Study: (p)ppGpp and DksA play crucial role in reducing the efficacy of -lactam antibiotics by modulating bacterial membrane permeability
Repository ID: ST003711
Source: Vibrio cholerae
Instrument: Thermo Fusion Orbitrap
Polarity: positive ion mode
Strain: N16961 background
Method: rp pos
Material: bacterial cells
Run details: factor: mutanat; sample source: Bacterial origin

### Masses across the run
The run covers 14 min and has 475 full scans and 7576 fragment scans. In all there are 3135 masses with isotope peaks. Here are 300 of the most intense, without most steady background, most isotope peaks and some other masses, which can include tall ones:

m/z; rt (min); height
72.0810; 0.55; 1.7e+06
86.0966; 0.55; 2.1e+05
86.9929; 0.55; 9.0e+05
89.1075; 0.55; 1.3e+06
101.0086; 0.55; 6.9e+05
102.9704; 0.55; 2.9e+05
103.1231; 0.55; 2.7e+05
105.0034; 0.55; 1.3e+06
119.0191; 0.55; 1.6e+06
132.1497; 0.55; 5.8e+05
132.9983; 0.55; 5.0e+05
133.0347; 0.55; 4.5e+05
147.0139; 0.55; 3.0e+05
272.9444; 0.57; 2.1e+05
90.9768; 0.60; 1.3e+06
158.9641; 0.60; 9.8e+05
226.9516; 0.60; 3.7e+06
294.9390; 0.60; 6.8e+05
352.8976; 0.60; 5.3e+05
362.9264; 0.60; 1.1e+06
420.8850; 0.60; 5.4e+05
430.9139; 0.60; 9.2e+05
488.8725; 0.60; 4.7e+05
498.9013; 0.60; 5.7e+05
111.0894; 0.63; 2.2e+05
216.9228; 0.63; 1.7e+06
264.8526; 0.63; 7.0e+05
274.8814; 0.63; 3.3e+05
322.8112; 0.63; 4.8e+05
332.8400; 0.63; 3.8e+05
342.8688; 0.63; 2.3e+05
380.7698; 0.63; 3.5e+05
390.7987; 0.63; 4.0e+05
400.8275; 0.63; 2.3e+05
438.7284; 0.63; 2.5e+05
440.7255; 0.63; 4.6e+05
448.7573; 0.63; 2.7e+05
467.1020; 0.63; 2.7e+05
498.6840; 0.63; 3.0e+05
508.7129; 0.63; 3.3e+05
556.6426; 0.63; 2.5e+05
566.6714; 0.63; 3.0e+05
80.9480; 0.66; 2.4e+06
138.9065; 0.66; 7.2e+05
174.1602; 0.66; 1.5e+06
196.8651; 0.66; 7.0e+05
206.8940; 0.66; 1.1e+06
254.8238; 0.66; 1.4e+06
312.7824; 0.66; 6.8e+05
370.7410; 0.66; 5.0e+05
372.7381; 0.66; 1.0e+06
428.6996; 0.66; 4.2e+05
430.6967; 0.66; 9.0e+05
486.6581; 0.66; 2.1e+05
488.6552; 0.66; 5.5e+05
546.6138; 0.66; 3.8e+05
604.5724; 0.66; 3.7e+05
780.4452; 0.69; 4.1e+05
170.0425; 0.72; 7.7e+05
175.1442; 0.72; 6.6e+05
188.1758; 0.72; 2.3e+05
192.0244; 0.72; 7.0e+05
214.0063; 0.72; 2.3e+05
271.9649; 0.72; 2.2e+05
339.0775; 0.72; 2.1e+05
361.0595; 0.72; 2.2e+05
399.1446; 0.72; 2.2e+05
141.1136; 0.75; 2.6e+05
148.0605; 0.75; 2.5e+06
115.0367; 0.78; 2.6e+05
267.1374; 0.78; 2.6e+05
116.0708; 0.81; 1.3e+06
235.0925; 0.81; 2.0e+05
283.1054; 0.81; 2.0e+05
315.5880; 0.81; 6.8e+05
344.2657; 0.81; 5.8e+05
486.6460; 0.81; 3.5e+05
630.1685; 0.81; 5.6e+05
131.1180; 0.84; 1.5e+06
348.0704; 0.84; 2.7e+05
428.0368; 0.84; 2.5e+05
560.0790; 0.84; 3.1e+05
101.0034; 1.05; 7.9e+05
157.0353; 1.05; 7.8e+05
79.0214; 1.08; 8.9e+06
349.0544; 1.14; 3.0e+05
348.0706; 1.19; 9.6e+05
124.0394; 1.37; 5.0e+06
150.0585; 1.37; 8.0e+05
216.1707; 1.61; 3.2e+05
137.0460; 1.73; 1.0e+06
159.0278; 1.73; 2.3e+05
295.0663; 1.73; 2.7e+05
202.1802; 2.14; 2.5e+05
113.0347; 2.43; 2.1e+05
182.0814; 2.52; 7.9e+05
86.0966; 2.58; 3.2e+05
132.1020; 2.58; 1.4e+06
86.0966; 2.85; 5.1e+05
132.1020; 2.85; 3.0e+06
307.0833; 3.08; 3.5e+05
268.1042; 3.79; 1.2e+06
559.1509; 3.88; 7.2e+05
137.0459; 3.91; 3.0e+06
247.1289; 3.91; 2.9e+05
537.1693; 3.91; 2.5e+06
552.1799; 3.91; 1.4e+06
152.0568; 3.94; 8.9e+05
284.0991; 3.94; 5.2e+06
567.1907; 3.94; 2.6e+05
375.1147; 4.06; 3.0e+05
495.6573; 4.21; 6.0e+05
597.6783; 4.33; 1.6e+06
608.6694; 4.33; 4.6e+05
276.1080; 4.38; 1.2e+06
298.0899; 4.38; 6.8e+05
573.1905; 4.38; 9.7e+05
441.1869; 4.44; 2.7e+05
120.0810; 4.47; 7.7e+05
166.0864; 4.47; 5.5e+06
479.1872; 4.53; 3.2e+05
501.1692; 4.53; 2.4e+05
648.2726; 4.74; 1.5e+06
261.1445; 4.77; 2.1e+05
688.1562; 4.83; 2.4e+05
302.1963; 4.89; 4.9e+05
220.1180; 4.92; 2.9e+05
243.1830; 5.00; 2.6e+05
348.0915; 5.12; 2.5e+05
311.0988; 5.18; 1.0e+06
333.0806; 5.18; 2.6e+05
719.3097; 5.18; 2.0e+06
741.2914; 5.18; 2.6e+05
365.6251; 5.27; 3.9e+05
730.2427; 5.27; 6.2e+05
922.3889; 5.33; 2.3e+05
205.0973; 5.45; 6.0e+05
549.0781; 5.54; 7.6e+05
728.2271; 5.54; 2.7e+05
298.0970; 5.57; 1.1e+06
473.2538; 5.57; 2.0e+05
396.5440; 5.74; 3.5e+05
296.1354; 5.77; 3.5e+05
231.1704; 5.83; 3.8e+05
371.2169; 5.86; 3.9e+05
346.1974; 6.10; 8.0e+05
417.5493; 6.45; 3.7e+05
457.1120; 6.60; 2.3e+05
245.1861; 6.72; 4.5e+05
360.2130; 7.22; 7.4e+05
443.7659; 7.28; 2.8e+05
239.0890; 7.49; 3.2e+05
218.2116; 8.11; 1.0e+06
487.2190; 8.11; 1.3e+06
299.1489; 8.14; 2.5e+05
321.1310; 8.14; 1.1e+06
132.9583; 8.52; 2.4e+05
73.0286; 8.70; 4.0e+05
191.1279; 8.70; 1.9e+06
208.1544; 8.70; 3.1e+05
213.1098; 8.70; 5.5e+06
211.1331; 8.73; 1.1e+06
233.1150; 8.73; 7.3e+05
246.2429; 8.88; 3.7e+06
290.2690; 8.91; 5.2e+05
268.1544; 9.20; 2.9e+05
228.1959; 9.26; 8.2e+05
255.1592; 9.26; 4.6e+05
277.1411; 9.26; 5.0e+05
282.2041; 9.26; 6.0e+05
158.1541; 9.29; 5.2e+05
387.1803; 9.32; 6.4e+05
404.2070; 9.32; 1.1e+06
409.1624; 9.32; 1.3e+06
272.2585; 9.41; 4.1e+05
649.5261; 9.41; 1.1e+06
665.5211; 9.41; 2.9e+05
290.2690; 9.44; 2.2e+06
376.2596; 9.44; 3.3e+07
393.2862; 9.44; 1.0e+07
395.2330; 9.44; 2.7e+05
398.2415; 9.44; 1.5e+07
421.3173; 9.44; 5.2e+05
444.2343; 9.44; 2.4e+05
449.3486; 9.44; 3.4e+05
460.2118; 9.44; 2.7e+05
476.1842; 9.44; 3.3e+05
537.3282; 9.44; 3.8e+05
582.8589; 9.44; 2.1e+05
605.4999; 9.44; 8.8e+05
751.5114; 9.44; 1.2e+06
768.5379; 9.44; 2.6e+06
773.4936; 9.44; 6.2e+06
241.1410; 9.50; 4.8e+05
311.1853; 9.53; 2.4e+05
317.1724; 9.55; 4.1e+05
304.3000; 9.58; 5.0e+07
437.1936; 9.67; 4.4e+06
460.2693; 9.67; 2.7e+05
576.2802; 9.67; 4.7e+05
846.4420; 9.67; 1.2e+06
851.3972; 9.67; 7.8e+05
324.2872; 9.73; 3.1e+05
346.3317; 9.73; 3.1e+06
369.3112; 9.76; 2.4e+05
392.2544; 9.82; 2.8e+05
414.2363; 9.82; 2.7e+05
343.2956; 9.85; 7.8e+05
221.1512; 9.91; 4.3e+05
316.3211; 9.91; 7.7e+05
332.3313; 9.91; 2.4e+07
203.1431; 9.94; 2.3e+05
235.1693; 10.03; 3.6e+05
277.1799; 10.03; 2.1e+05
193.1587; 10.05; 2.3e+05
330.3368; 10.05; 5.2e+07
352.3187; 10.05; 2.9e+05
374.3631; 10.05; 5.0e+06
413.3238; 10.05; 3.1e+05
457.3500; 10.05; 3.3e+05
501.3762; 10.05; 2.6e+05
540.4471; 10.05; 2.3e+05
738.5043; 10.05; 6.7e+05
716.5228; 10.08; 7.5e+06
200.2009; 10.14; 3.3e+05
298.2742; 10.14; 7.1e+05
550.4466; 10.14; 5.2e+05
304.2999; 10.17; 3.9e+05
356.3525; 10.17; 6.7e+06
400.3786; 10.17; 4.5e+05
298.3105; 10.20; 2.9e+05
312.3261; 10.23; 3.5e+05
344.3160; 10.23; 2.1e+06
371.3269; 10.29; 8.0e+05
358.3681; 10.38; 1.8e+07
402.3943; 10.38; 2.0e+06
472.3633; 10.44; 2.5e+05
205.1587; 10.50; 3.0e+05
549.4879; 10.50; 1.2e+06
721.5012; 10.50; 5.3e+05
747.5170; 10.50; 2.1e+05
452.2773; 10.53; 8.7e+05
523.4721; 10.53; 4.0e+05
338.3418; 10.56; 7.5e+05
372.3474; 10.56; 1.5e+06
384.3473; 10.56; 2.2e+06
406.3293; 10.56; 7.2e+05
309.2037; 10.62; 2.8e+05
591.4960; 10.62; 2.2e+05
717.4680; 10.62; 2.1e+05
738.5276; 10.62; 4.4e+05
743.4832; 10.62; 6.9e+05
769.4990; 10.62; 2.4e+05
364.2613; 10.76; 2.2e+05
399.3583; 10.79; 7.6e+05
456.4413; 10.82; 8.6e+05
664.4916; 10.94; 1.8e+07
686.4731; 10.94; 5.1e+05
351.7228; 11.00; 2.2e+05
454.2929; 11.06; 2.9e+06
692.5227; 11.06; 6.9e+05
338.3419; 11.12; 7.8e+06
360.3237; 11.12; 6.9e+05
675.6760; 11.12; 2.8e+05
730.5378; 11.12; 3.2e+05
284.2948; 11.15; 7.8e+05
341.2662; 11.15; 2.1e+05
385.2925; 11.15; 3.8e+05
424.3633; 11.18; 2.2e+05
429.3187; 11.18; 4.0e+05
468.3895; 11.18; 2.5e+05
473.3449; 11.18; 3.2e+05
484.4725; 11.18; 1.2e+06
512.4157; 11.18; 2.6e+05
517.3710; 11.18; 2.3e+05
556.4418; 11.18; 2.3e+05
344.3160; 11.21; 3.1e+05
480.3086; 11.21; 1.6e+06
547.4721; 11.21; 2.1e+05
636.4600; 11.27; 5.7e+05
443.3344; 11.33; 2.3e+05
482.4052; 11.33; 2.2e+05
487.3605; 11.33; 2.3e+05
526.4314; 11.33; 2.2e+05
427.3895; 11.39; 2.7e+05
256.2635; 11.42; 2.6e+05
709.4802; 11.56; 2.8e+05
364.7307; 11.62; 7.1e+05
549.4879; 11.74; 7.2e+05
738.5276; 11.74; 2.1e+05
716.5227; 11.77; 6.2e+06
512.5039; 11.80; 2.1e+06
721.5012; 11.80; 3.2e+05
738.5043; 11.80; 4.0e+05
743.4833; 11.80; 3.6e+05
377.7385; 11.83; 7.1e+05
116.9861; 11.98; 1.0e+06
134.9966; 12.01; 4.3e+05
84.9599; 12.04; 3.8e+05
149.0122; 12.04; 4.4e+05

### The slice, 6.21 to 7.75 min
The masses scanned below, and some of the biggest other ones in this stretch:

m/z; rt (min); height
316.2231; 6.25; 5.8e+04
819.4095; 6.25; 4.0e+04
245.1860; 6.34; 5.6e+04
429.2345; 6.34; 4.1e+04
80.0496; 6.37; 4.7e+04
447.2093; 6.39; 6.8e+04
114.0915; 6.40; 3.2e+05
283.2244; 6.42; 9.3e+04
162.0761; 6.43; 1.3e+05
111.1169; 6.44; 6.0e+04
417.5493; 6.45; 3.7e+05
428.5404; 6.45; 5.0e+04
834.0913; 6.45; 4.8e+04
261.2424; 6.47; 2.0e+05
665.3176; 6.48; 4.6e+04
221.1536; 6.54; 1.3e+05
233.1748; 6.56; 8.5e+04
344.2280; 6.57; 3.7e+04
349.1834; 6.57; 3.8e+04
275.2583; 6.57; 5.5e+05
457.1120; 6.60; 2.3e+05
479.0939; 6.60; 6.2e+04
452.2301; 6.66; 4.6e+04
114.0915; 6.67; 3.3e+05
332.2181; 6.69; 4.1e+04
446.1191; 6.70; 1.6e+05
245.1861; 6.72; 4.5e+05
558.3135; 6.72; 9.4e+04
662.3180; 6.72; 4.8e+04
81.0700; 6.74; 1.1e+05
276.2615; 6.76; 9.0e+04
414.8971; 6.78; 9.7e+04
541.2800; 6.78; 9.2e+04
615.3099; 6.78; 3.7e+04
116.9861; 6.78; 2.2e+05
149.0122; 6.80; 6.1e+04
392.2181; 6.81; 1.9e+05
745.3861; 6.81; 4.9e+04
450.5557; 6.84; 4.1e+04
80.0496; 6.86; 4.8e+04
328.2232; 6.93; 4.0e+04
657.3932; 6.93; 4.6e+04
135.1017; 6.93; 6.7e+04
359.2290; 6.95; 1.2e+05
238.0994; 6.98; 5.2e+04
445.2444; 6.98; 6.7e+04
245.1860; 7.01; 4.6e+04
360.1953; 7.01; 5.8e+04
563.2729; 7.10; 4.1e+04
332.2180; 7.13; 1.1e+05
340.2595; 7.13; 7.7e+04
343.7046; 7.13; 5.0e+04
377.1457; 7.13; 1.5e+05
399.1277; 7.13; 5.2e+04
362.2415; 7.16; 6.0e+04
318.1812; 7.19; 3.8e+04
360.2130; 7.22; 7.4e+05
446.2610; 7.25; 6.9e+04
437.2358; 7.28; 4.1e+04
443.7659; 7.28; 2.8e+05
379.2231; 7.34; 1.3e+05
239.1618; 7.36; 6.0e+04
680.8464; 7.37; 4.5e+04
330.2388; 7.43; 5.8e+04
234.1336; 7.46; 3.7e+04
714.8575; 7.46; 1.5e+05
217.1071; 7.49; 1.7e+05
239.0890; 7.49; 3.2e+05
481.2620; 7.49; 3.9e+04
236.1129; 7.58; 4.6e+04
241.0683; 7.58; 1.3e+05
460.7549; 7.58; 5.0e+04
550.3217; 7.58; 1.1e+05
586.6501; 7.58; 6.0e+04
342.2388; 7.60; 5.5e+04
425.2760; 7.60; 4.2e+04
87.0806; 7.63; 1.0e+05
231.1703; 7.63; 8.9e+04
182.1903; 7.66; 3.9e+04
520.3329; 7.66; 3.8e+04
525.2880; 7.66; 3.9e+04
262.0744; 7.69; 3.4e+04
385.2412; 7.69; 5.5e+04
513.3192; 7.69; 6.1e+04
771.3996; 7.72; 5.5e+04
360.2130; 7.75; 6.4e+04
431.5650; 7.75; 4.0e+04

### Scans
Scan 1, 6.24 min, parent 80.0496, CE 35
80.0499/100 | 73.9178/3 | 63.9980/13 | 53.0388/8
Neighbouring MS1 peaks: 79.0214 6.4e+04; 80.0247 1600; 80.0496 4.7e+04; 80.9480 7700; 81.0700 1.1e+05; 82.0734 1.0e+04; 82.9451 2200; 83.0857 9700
Tentative composition C5H6N+. This scan alone may not settle the call.

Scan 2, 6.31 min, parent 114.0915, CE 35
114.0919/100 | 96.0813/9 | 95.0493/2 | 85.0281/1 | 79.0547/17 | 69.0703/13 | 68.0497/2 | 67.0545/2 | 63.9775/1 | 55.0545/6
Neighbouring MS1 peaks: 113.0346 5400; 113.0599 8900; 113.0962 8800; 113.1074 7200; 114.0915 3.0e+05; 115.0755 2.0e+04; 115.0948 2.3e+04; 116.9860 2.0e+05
Composition C6H12NO+; not identified further.
Peak formulas, by exact mass:
  55.0545: C4H7+
  67.0545: C5H7+
  68.0497: C4H6N+
  69.0703: C5H9+
  79.0547: C6H7+
  96.0813: C6H10N+
  114.0919: precursor

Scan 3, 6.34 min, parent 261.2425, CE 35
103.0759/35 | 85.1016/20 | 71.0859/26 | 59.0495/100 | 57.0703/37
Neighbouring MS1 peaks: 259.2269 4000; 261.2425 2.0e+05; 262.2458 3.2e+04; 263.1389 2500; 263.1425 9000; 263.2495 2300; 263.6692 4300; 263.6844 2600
Likely formula C15H32O3 ([M+H]+, ion C15H33O3+). Likely class: Organooxygen compounds.
Peak formulas, by exact mass:
  57.0703: C4H9+
  59.0495: C3H7O+
  71.0859: C5H11+
  85.1016: C6H13+
  103.0759: C5H11O2+
Candidates for C15H32O3 [M+H]+, with the chance of each:
  1-[2-(2-methoxyethoxy)ethoxy]decane, CCCCCCCCCCOCCOCCOC 0.45
  other 0.55

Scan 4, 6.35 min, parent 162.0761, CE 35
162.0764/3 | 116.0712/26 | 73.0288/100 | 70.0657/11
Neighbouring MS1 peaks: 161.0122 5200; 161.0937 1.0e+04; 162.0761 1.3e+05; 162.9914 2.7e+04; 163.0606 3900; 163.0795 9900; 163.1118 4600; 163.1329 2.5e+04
Composition C6H12NO4+; not identified further.
Peak formulas, by exact mass:
  70.0657: C4H8N+
  73.0288: C3H5O2+
  116.0712: C5H10NO2+
  162.0764: precursor

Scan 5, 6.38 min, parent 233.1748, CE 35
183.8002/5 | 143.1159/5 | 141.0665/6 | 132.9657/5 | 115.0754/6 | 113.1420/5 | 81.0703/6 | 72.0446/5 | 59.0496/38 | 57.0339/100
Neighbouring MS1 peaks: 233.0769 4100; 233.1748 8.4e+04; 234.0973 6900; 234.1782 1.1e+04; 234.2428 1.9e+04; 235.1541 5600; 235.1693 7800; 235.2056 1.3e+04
Composition C12H25O4+; not identified further.
Peak formulas, by exact mass:
  57.0339: C3H5O+
  59.0496: C3H7O+
  81.0703: C6H9+
  115.0754: C6H11O2+
Candidates, with the chance of each:
  C=CCOCC(C)OCC(C)OCC(C)O as [M+H]+ 0.05
  Tetrapropylene glycol, CC(O)COC(C)COC(C)COC(C)CO as [M+H-H2O]+ 0.05
  other 0.90

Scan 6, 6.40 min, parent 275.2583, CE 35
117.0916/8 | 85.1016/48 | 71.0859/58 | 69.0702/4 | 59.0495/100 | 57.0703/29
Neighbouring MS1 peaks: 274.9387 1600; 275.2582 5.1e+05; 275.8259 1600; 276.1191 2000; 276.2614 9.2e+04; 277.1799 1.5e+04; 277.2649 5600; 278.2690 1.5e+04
Likely formula C16H34O3 ([M+H]+, ion C16H35O3+).
Peak formulas, by exact mass:
  57.0703: C4H9+
  59.0495: C3H7O+
  71.0859: C5H11+
  85.1016: C6H13+
  117.0916: C6H13O2+
Candidates for C16H34O3 [M+H]+, with the chance of each:
  1-(1-decoxypropan-2-yloxy)propan-2-ol, CCCCCCCCCCOCC(C)OCC(C)O 0.11
  CC(C)CCCC(C)CCOCC(C)OCC(C)O (in silico) 0.08
  other 0.81

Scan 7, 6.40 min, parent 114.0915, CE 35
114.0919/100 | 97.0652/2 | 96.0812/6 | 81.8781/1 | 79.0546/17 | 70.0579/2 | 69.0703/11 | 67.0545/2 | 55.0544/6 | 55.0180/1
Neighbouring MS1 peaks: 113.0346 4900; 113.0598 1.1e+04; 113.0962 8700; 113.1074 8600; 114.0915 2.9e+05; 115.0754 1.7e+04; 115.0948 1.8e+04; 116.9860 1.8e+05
Composition C6H12NO+; not identified further.
Peak formulas, by exact mass:
  55.0180: C3H3O+
  55.0544: C4H7+
  67.0545: C5H7+
  69.0703: C5H9+
  79.0546: C6H7+
  96.0812: C6H10N+
  97.0652: C6H9O+
  114.0919: precursor

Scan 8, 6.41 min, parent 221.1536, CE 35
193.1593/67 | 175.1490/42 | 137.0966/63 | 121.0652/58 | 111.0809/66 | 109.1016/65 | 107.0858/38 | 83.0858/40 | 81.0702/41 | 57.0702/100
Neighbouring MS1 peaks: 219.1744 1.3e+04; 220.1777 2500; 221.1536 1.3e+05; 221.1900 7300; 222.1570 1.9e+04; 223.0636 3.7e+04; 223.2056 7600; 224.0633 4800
Composition C14H21O2+; not identified further.
Peak formulas, by exact mass:
  57.0702: C4H9+
  81.0702: C6H9+
  83.0858: C6H11+
  107.0858: C8H11+
  109.1016: C8H13+
  111.0809: C7H11O+
  121.0652: C8H9O+
  137.0966: C9H13O+
  175.1490: C13H19+
  193.1593: C13H21O+

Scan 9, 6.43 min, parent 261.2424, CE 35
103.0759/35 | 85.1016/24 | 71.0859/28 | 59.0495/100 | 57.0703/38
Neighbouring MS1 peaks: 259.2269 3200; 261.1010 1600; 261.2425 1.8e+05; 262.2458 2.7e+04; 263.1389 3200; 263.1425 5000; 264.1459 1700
Likely formula C15H32O3 ([M+H]+, ion C15H33O3+). Likely class: Organooxygen compounds.
Peak formulas, by exact mass:
  57.0703: C4H9+
  59.0495: C3H7O+
  71.0859: C5H11+
  85.1016: C6H13+
  103.0759: C5H11O2+
Candidates for C15H32O3 [M+H]+, with the chance of each:
  1-[2-(2-methoxyethoxy)ethoxy]decane, CCCCCCCCCCOCCOCCOC 0.45
  other 0.55

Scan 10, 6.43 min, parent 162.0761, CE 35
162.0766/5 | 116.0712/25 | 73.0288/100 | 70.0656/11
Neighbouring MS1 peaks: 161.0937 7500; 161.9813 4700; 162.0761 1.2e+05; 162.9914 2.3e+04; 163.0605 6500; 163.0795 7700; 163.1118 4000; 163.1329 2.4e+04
Composition C6H12NO4+; not identified further.
Peak formulas, by exact mass:
  70.0656: C4H8N+
  73.0288: C3H5O2+
  116.0712: C5H10NO2+
  162.0766: precursor

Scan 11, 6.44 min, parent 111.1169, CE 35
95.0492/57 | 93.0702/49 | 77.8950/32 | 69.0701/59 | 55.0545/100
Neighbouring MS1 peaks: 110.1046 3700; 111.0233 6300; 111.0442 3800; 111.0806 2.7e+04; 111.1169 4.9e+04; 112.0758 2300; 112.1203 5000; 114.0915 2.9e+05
Composition C8H15+; not identified further.
Peak formulas, by exact mass:
  55.0545: C4H7+
  69.0701: C5H9+

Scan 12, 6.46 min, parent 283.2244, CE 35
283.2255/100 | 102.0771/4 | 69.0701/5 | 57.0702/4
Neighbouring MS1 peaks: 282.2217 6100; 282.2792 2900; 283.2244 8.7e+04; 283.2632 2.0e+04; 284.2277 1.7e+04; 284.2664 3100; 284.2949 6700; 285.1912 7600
Likely formula C15H32O3 ([M+Na]+, ion C15H32NaO3+). Likely class: Organooxygen compounds. Another ion of the same compound would help confirm this.
Peak formulas, by exact mass:
  57.0702: C4H9+
  69.0701: C5H9+
  283.2255: precursor

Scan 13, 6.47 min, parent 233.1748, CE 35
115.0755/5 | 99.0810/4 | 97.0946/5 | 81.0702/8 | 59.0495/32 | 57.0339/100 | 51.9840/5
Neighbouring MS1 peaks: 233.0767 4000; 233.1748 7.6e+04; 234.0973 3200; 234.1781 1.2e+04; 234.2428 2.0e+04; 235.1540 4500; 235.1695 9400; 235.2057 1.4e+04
Composition C12H25O4+; not identified further.
Peak formulas, by exact mass:
  57.0339: C3H5O+
  59.0495: C3H7O+
  81.0702: C6H9+
  99.0810: C6H11O+
  115.0755: C6H11O2+
Candidates, with the chance of each:
  C=CCOCC(C)OCC(C)OCC(C)O as [M+H]+ 0.05
  Tetrapropylene glycol, CC(O)COC(C)COC(C)COC(C)CO as [M+H-H2O]+ 0.05
  other 0.90

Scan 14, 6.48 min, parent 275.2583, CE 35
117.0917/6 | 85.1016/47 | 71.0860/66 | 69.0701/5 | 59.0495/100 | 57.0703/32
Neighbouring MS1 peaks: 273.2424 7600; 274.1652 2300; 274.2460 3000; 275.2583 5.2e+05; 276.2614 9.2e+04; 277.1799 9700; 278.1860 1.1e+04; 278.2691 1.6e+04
Likely formula C16H34O3 ([M+H]+, ion C16H35O3+).
Peak formulas, by exact mass:
  57.0703: C4H9+
  59.0495: C3H7O+
  69.0701: C5H9+
  71.0860: C5H11+
  85.1016: C6H13+
  117.0917: C6H13O2+
Candidates for C16H34O3 [M+H]+, with the chance of each:
  1-(1-decoxypropan-2-yloxy)propan-2-ol, CCCCCCCCCCOCC(C)OCC(C)O 0.11
  CC(C)CCCC(C)CCOCC(C)OCC(C)O (in silico) 0.08
  other 0.81

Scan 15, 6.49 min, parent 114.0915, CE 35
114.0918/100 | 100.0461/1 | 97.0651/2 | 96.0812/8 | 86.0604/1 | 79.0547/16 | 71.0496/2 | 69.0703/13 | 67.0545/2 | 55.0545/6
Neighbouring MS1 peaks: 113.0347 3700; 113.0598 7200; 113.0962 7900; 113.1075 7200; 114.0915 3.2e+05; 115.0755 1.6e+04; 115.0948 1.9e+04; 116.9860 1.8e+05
Composition C6H12NO+; not identified further.
Peak formulas, by exact mass:
  55.0545: C4H7+
  67.0545: C5H7+
  69.0703: C5H9+
  71.0496: C4H7O+
  79.0547: C6H7+
  86.0604: C4H8NO+
  96.0812: C6H10N+
  97.0651: C6H9O+
  114.0918: precursor

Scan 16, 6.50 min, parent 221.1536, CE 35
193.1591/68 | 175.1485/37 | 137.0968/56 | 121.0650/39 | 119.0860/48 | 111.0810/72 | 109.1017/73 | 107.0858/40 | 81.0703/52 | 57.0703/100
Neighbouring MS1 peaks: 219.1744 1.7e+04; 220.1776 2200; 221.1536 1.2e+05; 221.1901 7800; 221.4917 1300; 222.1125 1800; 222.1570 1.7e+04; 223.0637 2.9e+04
Composition C14H21O2+; not identified further.
Peak formulas, by exact mass:
  57.0703: C4H9+
  81.0703: C6H9+
  107.0858: C8H11+
  109.1017: C8H13+
  111.0810: C7H11O+
  119.0860: C9H11+
  121.0650: C8H9O+
  137.0968: C9H13O+
  175.1485: C13H19+
  193.1591: C13H21O+

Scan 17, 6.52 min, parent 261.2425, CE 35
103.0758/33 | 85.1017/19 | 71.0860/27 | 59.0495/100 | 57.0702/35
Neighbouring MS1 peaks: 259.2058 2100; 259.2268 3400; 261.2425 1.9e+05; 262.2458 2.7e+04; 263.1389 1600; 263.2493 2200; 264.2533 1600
Likely formula C15H32O3 ([M+H]+, ion C15H33O3+). Likely class: Organooxygen compounds.
Peak formulas, by exact mass:
  57.0702: C4H9+
  59.0495: C3H7O+
  71.0860: C5H11+
  85.1017: C6H13+
  103.0758: C5H11O2+
Candidates for C15H32O3 [M+H]+, with the chance of each:
  1-[2-(2-methoxyethoxy)ethoxy]decane, CCCCCCCCCCOCCOCCOC 0.45
  other 0.55

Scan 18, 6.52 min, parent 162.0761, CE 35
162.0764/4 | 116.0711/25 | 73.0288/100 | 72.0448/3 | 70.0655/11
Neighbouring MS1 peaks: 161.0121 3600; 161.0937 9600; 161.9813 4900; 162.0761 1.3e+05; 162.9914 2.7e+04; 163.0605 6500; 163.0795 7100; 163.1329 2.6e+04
Composition C6H12NO4+; not identified further.
Peak formulas, by exact mass:
  70.0655: C4H8N+
  73.0288: C3H5O2+
  116.0711: C5H10NO2+
  162.0764: precursor

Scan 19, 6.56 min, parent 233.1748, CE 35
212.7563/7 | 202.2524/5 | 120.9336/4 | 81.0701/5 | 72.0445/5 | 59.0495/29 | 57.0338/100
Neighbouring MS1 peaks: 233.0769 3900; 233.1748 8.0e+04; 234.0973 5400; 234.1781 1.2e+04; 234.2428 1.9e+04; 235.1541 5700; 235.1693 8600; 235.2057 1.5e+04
Composition C12H25O4+; not identified further.
Peak formulas, by exact mass:
  57.0338: C3H5O+
  59.0495: C3H7O+
  81.0701: C6H9+
Candidates, with the chance of each:
  C=CCOCC(C)OCC(C)OCC(C)O as [M+H]+ 0.05
  Tetrapropylene glycol, CC(O)COC(C)COC(C)COC(C)CO as [M+H-H2O]+ 0.05
  other 0.90

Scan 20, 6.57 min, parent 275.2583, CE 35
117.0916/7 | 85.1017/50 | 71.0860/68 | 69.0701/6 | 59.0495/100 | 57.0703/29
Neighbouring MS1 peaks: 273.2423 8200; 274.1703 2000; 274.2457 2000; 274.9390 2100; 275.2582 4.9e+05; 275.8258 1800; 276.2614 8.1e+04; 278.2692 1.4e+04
Likely formula C16H34O3 ([M+H]+, ion C16H35O3+).
Peak formulas, by exact mass:
  57.0703: C4H9+
  59.0495: C3H7O+
  69.0701: C5H9+
  71.0860: C5H11+
  85.1017: C6H13+
  117.0916: C6H13O2+
Candidates for C16H34O3 [M+H]+, with the chance of each:
  1-(1-decoxypropan-2-yloxy)propan-2-ol, CCCCCCCCCCOCC(C)OCC(C)O 0.11
  CC(C)CCCC(C)CCOCC(C)OCC(C)O (in silico) 0.08
  other 0.81

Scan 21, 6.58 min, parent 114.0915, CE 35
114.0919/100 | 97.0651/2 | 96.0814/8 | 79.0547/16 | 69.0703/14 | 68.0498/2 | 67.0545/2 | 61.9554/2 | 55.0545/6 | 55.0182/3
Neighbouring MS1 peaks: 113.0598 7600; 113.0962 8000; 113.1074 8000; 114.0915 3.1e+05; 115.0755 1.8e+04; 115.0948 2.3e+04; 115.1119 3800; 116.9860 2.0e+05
Composition C6H12NO+; not identified further.
Peak formulas, by exact mass:
  55.0182: C3H3O+
  55.0545: C4H7+
  67.0545: C5H7+
  68.0498: C4H6N+
  69.0703: C5H9+
  79.0547: C6H7+
  96.0814: C6H10N+
  97.0651: C6H9O+
  114.0919: precursor

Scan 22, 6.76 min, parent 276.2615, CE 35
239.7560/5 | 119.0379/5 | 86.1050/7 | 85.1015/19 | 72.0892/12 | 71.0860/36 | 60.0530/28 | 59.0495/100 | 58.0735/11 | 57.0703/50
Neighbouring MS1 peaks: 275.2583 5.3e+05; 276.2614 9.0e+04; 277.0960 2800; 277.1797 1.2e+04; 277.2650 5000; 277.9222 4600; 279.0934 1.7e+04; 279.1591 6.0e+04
Likely formula C16H34O3 ([M+H]+, ion C16H35O3+). The selected precursor is its M+1 isotope peak.

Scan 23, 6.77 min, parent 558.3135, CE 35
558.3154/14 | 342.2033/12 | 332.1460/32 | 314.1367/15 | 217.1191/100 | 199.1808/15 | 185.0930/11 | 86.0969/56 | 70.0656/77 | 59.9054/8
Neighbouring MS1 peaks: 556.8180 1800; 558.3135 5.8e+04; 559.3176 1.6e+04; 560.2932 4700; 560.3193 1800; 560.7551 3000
Likely formula C25H43N5O9 ([M+H]+, ion C25H44N5O9+). Likely class: Polypeptides.
Peak formulas, by exact mass:
  70.0656: C4H8N+
  86.0969: C5H12N+
  185.0930: C8H13N2O3+
  199.1808: C11H23N2O+
  217.1191: C9H17N2O4+
  314.1367: C13H20N3O6+
  332.1460: C13H22N3O7+
  342.2033: C16H28N3O5+
  558.3154: precursor

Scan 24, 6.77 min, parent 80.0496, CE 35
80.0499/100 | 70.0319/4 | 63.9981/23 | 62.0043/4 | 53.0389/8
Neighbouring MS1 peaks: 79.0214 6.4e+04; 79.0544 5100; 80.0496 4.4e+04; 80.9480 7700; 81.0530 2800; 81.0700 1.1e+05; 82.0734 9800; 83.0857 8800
Tentative composition C5H6N+.

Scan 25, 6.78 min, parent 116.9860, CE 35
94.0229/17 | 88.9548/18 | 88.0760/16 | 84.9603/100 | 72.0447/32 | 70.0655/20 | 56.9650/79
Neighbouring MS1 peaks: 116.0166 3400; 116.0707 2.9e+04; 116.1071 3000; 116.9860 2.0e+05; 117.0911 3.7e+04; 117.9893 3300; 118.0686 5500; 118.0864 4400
Likely inorganic or metal-containing ion. This scan alone may not settle the call.

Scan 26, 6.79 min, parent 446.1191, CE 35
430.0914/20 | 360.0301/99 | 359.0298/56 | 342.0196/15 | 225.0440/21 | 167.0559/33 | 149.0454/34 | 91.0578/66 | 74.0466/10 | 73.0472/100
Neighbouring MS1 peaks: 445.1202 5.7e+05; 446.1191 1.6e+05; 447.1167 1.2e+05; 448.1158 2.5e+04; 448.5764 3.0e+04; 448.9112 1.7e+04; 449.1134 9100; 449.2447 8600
Likely siloxane background ion.

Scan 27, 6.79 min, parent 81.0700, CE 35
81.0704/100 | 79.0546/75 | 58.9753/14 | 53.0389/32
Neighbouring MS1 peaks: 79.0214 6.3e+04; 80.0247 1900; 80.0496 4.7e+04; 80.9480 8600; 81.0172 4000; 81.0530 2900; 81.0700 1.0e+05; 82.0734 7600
Composition C6H9+; not identified further. Possibly formed in the source.

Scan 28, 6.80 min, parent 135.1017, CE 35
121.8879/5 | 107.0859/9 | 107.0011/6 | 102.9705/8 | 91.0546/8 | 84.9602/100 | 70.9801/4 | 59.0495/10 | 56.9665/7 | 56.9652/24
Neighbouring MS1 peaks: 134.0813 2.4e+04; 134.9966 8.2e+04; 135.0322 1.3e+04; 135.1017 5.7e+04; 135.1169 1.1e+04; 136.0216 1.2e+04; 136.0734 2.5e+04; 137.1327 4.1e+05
Tentative composition C6H15O3+. Much of the strong signal is not assigned to this ion. The spectrum may be mixed.

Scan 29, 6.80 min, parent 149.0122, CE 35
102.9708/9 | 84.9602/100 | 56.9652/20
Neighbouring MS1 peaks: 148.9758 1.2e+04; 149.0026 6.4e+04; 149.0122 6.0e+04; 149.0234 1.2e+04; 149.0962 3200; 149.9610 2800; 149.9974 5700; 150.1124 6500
Reads as calcium adduct ion (CaC3H9O4+). The spectrum may be mixed.

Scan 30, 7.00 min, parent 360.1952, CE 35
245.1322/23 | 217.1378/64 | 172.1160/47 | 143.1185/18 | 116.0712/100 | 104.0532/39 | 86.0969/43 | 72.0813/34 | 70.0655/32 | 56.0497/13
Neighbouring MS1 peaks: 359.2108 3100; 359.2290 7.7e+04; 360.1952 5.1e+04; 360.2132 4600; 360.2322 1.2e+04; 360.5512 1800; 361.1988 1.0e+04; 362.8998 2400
[M+H]+ of C16H29N3O4S; a weak lead is Ile-Met-Pro, CCC(C)C(N)C(=O)NC(CCSC)C(=O)N1CCCC1C(=O)O or something close to it. Likely class: Carboxylic acids and derivatives.
Peak formulas, by exact mass:
  56.0497: C3H6N+
  70.0655: C4H8N+
  72.0813: C4H10N+
  86.0969: C5H12N+
  104.0532: C4H10NS+
  116.0712: C5H10NO2+
  143.1185: C7H15N2O+
  172.1160: C9H18NS+
  217.1378: C10H21N2OS+
  245.1322: C11H21N2O2S+

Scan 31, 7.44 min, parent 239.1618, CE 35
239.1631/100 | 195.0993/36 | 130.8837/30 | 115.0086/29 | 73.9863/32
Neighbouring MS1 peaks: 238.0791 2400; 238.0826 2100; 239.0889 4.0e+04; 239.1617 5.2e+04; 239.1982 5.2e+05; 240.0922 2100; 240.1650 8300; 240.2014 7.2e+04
Tentative composition C12H24NaO3+. The spectrum may be mixed.

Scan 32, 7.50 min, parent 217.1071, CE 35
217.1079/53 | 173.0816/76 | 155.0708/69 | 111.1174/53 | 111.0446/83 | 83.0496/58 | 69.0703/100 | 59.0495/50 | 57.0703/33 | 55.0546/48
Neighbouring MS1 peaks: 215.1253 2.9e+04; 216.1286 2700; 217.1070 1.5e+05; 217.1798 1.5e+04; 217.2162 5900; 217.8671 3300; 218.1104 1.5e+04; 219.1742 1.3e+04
Likely formula C10H16O5 ([M+H]+, ion C10H17O5+).
Peak formulas, by exact mass:
  55.0546: C4H7+
  57.0703: C4H9+
  59.0495: C3H7O+
  69.0703: C5H9+
  83.0496: C5H7O+
  111.0446: C6H7O2+
  111.1174: C8H15+
  155.0708: C8H11O3+
  173.0816: C8H13O4+
  217.1079: precursor

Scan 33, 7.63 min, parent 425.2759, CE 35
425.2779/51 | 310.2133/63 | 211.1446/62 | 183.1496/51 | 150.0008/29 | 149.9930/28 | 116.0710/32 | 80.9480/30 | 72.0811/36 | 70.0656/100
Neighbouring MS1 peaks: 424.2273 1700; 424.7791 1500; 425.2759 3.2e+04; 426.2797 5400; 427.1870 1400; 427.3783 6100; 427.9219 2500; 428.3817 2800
Tentative composition C21H37N4O5+.
Peak formulas, by exact mass:
  70.0656: C4H8N+
  72.0811: C4H10N+
  116.0710: C5H10NO2+
  183.1496: C10H19N2O+
  211.1446: C11H19N2O2+
  310.2133: C16H28N3O3+
  425.2779: precursor

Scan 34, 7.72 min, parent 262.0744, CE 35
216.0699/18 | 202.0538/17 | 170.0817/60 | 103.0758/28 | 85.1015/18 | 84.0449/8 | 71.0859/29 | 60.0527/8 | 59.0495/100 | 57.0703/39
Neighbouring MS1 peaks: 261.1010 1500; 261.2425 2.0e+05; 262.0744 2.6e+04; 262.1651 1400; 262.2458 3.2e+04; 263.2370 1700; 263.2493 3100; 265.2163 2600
Composition C10H16NO5S+; not identified further. Likely class: Carboxylic acids and derivatives.
Peak formulas, by exact mass:
  57.0703: C4H9+
  59.0495: C3H7O+
  71.0859: C5H11+
  84.0449: C4H6NO+
  85.1015: C6H13+
  103.0758: C5H11O2+
  170.0817: C8H12NO3+
  202.0538: C8H12NO3S+
  216.0699: C9H14NO3S+

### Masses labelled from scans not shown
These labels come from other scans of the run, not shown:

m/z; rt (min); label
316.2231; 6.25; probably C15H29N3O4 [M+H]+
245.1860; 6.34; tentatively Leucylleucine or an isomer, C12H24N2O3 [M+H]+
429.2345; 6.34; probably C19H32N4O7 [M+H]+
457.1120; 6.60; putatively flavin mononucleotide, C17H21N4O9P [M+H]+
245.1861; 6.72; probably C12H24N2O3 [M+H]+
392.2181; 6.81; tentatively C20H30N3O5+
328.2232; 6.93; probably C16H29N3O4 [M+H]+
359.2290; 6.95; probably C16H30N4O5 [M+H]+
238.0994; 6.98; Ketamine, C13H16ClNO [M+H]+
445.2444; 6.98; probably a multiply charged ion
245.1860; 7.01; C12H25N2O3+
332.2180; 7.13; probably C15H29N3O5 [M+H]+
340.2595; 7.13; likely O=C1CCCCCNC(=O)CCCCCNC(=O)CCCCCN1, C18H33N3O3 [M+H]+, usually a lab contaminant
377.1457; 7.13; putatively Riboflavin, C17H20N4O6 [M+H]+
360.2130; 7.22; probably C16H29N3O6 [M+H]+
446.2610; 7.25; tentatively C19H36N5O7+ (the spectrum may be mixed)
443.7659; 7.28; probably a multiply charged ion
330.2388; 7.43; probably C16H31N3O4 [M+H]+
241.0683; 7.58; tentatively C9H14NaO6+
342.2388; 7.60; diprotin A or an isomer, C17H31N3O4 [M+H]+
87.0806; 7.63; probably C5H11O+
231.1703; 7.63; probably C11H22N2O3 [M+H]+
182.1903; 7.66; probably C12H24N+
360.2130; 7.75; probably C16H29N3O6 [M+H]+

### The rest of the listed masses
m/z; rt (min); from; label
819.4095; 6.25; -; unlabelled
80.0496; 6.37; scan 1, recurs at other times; tentatively C5H6N+ (perhaps background, or a peak's tail)
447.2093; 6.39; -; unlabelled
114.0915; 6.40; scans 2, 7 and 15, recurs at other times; C6H12NO+ (perhaps background, or a peak's tail)
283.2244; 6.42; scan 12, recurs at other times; probably C15H32O3 [M+Na]+ (perhaps background, or a peak's tail)
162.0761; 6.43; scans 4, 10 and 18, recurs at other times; C6H12NO4+ (perhaps background, or a peak's tail)
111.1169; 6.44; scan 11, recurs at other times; C8H15+ (perhaps background, or a peak's tail)
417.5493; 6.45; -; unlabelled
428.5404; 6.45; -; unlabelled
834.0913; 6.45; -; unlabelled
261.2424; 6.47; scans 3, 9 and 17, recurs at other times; probably C15H32O3 [M+H]+ (perhaps background, or a peak's tail)
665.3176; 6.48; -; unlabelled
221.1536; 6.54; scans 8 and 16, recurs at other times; C14H21O2+ (perhaps background, or a peak's tail)
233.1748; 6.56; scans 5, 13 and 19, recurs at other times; C12H25O4+ (perhaps background, or a peak's tail)
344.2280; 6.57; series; probably a PEG-type polymer or detergent, one of a series 44.026 Da apart in neutral mass
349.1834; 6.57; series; probably a PEG-type polymer or detergent, one of a series 44.026 Da apart in neutral mass
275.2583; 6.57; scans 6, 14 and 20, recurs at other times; probably C16H34O3 [M+H]+ (perhaps background, or a peak's tail)
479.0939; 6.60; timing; probably [M+Na]+ of the molecule that gives 457.1120 (putatively flavin mononucleotide)
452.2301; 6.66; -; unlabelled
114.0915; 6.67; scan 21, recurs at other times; C6H12NO+ (perhaps background, or a peak's tail)
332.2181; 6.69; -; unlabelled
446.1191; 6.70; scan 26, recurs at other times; probably a siloxane background ion (perhaps background, or a peak's tail)
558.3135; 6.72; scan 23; probably C25H43N5O9 [M+H]+
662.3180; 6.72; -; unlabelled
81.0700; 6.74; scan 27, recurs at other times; probably C6H9+ (perhaps background, or a peak's tail)
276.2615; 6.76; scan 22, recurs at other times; perhaps an isotope peak of C16H35O3+ (perhaps background, or a peak's tail)
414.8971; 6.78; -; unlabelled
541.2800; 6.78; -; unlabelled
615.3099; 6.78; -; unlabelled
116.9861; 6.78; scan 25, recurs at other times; probably an inorganic or metal-containing ion (perhaps background, or a peak's tail)
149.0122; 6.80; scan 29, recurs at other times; probably a calcium adduct ion (perhaps background, or a peak's tail)
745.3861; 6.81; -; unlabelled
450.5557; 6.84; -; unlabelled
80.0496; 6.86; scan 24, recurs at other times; tentatively C5H6N+ (perhaps background, or a peak's tail)
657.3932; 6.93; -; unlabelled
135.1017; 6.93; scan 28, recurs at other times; tentatively C6H15O3+ (the spectrum may be mixed) (perhaps background, or a peak's tail)
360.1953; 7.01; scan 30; tentatively Ile-Met-Pro or an isomer, C16H29N3O4S [M+H]+
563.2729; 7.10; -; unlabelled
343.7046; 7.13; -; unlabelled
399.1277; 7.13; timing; probably [M+Na]+ of the molecule that gives 377.1457 (putatively Riboflavin)
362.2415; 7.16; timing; probably [M+Na]+ of the molecule that gives 340.2595 (likely O=C1CCCCCNC(=O)CCCCCNC(=O)CCCCCN1), usually a lab contaminant
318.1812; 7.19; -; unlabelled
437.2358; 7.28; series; probably a PEG-type polymer or detergent, one of a series 44.026 Da apart in neutral mass
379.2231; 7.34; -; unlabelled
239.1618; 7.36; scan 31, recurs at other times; tentatively C12H24NaO3+ (the spectrum may be mixed) (perhaps background, or a peak's tail)
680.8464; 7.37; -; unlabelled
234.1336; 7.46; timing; probably [M+NH4]+ of the molecule that gives 217.1071 (C10H16O5)
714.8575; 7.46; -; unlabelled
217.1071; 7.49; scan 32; probably C10H16O5 [M+H]+
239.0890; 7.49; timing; probably [M+Na]+ of the molecule that gives 217.1071 (C10H16O5)
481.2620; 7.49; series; probably a PEG-type polymer or detergent, one of a series 44.026 Da apart in neutral mass
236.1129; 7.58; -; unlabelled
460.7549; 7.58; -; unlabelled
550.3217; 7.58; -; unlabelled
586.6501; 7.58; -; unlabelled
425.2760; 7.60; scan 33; tentatively C21H37N4O5+
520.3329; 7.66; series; probably a PEG-type polymer or detergent, one of a series 44.026 Da apart in neutral mass
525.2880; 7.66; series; probably a PEG-type polymer or detergent, one of a series 44.026 Da apart in neutral mass
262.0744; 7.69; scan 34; C10H16NO5S+
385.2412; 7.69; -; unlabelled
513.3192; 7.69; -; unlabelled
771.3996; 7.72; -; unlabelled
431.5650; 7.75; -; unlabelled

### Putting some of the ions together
- At 6.60 min, 2 masses probably come from one molecule, putatively flavin mononucleotide (C17H21N4O9P): 457.1120 [M+H]+ and 479.0939 [M+Na]+.
- At 7.13 min, 2 masses probably come from one molecule, putatively Riboflavin (C17H20N4O6): 377.1457 [M+H]+ and 399.1277 [M+Na]+.
- At 7.13 min, 2 masses probably come from one molecule, likely O=C1CCCCCNC(=O)CCCCCNC(=O)CCCCCN1 (C18H33N3O3), usually a lab contaminant: 340.2595 [M+H]+ and 362.2415 [M+Na]+.
- At 7.49 min, 3 masses probably come from one molecule, C10H16O5: 217.1071 [M+H]+, 239.0890 [M+Na]+ and 234.1336 [M+NH4]+.